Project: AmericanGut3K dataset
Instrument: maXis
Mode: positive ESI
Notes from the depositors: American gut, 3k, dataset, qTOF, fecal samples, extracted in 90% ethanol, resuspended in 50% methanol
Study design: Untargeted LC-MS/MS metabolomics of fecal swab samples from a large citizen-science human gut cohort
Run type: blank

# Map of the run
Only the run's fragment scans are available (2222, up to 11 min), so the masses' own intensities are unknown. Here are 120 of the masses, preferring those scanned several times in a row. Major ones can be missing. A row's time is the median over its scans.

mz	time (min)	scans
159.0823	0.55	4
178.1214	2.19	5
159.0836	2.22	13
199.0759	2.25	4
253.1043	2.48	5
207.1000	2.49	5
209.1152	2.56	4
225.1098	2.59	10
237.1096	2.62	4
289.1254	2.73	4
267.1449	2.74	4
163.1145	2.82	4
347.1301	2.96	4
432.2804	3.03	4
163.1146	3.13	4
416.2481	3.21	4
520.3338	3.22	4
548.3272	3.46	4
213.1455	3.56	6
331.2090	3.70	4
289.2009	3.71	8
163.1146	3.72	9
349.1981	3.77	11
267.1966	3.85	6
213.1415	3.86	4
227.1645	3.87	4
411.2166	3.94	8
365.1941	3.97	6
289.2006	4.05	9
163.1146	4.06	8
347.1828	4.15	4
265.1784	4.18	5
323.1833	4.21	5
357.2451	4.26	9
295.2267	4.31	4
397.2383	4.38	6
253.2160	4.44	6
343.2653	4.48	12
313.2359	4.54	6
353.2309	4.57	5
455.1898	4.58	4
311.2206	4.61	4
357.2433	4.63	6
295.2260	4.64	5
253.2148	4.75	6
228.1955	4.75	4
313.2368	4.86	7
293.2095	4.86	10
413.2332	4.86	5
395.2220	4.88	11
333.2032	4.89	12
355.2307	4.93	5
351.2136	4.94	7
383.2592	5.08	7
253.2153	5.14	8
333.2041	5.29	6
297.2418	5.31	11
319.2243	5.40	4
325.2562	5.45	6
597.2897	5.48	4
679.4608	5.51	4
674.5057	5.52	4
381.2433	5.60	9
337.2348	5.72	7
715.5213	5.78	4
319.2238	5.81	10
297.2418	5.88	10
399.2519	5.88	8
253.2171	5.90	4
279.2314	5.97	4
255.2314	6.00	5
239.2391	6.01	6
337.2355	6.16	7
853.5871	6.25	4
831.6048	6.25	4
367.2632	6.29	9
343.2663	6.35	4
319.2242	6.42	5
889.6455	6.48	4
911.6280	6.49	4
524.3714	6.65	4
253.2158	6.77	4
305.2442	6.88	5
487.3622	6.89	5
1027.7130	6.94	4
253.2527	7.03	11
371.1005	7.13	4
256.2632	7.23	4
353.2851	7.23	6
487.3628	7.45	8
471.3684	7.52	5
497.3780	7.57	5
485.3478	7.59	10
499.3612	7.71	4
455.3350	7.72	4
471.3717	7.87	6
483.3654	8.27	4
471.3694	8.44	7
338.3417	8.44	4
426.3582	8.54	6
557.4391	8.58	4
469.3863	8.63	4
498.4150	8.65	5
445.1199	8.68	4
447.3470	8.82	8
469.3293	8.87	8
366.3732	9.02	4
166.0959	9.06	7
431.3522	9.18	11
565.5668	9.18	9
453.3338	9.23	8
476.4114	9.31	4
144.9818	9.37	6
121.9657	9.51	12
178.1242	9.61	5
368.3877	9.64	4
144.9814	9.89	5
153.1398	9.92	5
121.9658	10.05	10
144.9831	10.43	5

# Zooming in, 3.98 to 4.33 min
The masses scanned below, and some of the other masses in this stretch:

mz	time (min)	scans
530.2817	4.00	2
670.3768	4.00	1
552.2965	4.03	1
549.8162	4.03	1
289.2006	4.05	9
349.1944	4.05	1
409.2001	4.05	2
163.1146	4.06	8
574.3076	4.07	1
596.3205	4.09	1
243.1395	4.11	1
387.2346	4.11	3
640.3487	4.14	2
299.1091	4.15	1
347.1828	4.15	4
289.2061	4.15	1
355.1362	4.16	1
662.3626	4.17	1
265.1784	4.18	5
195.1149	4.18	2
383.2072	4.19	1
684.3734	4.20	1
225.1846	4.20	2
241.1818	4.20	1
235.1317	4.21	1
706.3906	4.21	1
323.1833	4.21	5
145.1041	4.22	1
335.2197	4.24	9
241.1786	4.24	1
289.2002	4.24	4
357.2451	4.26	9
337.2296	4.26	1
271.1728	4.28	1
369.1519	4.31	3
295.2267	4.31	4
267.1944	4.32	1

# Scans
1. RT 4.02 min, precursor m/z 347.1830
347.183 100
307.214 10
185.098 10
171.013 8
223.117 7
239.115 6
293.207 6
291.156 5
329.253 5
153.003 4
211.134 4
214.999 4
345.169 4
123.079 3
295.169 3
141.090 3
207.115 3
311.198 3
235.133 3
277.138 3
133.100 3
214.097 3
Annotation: Small ions: 133.100 C10H13+. No confident formula. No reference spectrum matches.

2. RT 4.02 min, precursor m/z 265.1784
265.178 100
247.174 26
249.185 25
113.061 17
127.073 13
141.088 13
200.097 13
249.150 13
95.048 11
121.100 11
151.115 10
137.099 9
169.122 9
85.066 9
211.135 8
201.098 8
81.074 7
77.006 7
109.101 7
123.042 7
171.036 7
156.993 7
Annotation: Ion formula probably C16H25O3+. This scan alone may not settle the call.

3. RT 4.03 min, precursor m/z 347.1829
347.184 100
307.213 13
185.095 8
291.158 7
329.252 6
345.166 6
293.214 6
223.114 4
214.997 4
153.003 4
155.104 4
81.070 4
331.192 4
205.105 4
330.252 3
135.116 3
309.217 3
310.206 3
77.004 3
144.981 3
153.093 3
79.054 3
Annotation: Small ions: 135.116 C10H15+, 81.070 C6H9+, 79.054 C6H7+. No confident formula. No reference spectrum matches.

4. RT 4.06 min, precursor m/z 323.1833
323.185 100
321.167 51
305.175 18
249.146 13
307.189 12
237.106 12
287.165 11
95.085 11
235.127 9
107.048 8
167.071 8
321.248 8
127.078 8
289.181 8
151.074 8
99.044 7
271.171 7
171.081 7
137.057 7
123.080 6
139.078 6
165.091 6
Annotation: Small ions: 95.085 C7H11+. No confident formula. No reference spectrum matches.

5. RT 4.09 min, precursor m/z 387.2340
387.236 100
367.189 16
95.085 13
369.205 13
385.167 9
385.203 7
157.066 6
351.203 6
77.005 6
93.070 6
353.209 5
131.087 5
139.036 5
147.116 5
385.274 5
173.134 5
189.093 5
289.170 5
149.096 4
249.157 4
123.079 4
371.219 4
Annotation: Small ions: 95.085 C7H11+, 93.070 C7H9+. No confident formula. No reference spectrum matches.

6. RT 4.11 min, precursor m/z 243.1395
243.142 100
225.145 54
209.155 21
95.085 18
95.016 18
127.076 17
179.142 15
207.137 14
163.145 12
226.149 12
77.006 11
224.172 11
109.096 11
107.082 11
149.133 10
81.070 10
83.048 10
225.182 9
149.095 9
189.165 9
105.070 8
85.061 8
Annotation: Small ions: 149.133 C11H17+, 105.070 C8H9+, 95.085 C7H11+, 81.070 C6H9+. No confident formula. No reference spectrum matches.

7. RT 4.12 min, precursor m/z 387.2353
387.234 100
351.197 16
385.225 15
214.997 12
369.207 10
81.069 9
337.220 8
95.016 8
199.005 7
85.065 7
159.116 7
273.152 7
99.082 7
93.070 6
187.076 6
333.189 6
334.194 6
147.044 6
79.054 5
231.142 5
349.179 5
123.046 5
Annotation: Small ions: 159.116 C12H15+, 93.070 C7H9+, 85.065 C5H9O+, 81.069 C6H9+, 79.054 C6H7+. No confident formula. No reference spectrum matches.

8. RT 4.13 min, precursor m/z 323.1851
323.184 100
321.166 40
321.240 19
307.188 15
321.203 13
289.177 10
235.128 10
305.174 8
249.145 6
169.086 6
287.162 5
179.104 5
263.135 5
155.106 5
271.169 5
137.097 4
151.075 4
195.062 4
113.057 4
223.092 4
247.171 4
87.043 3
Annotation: Ion formula probably C18H27O5+.

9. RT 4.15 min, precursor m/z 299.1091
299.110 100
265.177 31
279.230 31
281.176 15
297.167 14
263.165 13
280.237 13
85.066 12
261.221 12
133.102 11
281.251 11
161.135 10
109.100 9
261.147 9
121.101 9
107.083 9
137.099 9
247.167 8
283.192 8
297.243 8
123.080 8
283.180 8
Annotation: Small ions: 133.102 C10H13+, 121.101 C9H13+, 109.100 C8H13+. No confident formula. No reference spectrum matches.

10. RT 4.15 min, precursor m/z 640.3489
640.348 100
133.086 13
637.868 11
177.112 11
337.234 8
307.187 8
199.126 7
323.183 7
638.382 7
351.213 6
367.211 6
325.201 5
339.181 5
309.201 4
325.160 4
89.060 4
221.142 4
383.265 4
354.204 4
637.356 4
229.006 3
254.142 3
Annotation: Ion formula probably C29H55NO12P+. The call may need more than this one scan. Confidence 0.55.
Peak assignments: 640.348 C29H55NO12P+ precursor; 367.211 C20H31O6+; 354.204 C15H33NO6P+; 339.181 C18H27O6+; 325.201 C18H29O5+; 323.183 C18H27O5+; 221.142 C13H19NO2+•; 177.112 C8H17O4+; 133.086 C6H13O3+; 89.060 C4H9O2+
Possible structures for C29H54NO12P [M+H]+ (probability): CCCCCC=CCC=CCCCCCCCC(=O)OC(CO)COP(=O)(O)OCCNCC1(O)OCC(O)C(O)C1O 9%; CCCCCC=CCC=CCCCCCCCC(=O)OCC(O)COP(=O)(O)OCCNCC1(O)OCC(O)C(O)C1O 7%; Hexosyl LPE 18:2, CCCCCC=CCC=CCCCCCCCC(=O)OC(CO)COP(=O)(O)OCCNC1OC(CO)C(O)C(O)C1O 4%; something else 80%

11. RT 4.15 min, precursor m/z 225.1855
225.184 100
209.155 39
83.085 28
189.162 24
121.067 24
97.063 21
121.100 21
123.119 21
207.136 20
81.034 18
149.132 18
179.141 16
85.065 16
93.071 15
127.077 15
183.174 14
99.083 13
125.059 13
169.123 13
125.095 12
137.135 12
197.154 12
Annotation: Ion formula probably C14H25O2+. The call may need more than this one scan.

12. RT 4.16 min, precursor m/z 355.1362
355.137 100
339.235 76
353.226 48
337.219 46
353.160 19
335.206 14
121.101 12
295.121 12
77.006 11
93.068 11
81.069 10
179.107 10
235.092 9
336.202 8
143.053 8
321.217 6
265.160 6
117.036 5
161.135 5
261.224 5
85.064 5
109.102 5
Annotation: Small ions: 121.101 C9H13+, 109.102 C8H13+, 81.069 C6H9+. No confident formula. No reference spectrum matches.

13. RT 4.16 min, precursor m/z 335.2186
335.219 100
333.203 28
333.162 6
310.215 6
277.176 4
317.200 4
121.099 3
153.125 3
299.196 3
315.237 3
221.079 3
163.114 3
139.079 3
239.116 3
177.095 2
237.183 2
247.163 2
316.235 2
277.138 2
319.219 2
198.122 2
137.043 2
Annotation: Ion formula probably C18H32NaO4+.

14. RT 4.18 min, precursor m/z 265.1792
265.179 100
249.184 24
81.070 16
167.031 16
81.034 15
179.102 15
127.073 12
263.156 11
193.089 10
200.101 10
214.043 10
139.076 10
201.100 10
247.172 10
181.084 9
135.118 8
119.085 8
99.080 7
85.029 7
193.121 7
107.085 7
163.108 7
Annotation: Ion formula C16H25O3+; adduct and structure open.

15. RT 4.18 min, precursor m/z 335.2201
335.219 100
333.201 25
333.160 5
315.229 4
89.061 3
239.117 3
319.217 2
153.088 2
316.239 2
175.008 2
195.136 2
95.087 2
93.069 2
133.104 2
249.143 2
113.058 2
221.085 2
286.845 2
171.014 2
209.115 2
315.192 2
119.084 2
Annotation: Ion formula probably C18H32NaO4+. This scan alone may not settle the call.

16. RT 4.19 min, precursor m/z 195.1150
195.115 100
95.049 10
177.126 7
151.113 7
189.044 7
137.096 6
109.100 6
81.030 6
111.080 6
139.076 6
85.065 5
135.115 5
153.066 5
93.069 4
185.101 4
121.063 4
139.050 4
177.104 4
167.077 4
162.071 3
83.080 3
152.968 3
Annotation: Neutral losses: H2O to 177.104. Small ions: 85.065 C5H9O+. No confident formula. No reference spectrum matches.

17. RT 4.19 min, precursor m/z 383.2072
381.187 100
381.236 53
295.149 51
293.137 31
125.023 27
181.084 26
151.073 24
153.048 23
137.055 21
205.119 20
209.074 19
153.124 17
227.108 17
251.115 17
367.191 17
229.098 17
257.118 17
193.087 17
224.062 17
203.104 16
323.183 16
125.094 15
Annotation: No confident formula. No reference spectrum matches.

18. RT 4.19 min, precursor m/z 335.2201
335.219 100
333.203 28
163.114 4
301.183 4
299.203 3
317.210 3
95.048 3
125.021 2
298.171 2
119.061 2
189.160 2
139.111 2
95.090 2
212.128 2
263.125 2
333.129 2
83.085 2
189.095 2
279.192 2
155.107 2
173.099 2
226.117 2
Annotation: Ion formula probably C20H31O4+. This scan alone may not settle the call.

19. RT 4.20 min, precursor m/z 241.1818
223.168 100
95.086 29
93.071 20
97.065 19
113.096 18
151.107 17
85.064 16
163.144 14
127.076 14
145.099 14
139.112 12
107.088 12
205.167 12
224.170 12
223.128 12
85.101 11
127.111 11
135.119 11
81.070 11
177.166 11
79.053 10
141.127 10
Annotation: Neutral losses: CH2O2 + H2O to 177.166. Small ions: 139.112 C9H15O+, 113.096 C7H13O+, 97.065 C6H9O+, 95.086 C7H11+. No confident formula. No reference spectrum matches.

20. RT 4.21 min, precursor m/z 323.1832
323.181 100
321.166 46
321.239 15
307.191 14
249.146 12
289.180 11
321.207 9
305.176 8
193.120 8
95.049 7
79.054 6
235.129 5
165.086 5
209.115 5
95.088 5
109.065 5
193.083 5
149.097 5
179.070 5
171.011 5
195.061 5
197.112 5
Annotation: Small ions: 109.065 C7H9O+, 79.054 C6H7+. No confident formula. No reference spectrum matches.

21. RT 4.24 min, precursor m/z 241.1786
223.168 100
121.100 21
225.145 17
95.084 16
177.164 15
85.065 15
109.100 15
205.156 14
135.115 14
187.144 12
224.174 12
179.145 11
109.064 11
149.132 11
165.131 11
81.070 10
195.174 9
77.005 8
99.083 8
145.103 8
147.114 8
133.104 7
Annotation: Ion formula probably C14H25O3+. Confidence 0.61.
Peak assignments: 223.168 C14H23O2+; 195.174 C13H23O+; 177.164 C13H21+; 149.132 C11H17+; 121.100 C9H13+; 109.064 C7H9O+; 85.065 C5H9O+; 81.070 C6H9+

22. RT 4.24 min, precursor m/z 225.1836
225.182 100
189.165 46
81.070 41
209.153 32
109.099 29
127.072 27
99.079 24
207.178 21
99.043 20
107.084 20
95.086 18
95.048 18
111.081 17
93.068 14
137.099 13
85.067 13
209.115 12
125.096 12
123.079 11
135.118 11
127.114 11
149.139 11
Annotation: Small ions: 107.084 C8H11+, 95.086 C7H11+, 81.070 C6H9+. No confident formula. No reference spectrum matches.

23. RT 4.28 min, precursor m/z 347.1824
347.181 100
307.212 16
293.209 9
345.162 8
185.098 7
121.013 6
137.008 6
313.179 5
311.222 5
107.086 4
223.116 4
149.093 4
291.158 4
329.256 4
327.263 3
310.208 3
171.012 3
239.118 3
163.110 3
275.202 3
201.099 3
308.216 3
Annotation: Small ions: 107.086 C8H11+. No confident formula. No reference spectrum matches.

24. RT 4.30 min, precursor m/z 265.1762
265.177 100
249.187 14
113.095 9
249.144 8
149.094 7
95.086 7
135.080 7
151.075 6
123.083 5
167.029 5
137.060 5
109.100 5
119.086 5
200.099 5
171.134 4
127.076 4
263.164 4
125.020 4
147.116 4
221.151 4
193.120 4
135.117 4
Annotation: Small ions: 127.076 C7H11O2+, 109.100 C8H13+, 95.086 C7H11+. No confident formula. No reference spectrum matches.

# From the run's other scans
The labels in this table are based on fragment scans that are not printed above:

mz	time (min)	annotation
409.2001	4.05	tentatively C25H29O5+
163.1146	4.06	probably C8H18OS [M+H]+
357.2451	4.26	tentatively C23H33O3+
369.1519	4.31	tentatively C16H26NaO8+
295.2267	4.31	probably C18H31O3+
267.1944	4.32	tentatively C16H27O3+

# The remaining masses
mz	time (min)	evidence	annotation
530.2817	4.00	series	likely an ethoxylated polymer, one of a series 44.026 Da apart in neutral mass
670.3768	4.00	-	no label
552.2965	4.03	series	likely an ethoxylated polymer, one of a series 44.026 Da apart in neutral mass
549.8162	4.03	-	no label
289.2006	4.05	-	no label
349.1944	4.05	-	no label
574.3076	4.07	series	likely an ethoxylated polymer, one of a series 44.026 Da apart in neutral mass
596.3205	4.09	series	likely an ethoxylated polymer, one of a series 44.026 Da apart in neutral mass
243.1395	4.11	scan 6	no label
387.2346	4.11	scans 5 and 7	no label
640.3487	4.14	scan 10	tentatively C29H55NO12P+, in a PEG-type series, so probably a contaminant
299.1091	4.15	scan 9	no label
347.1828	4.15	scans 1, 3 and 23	no label
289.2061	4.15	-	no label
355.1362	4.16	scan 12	no label
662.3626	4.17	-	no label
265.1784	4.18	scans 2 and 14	tentatively C16H25O3+
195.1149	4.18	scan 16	no label
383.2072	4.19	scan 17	no label
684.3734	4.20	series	likely an ethoxylated polymer, one of a series 44.026 Da apart in neutral mass
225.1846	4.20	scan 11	tentatively C14H25O2+
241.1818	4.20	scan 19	no label
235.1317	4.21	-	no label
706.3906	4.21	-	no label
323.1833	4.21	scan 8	tentatively C18H27O5+
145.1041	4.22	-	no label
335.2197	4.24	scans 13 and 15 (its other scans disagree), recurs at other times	tentatively C18H32NaO4+ (perhaps background, or a peak's tail)
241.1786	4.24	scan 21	tentatively C14H25O3+
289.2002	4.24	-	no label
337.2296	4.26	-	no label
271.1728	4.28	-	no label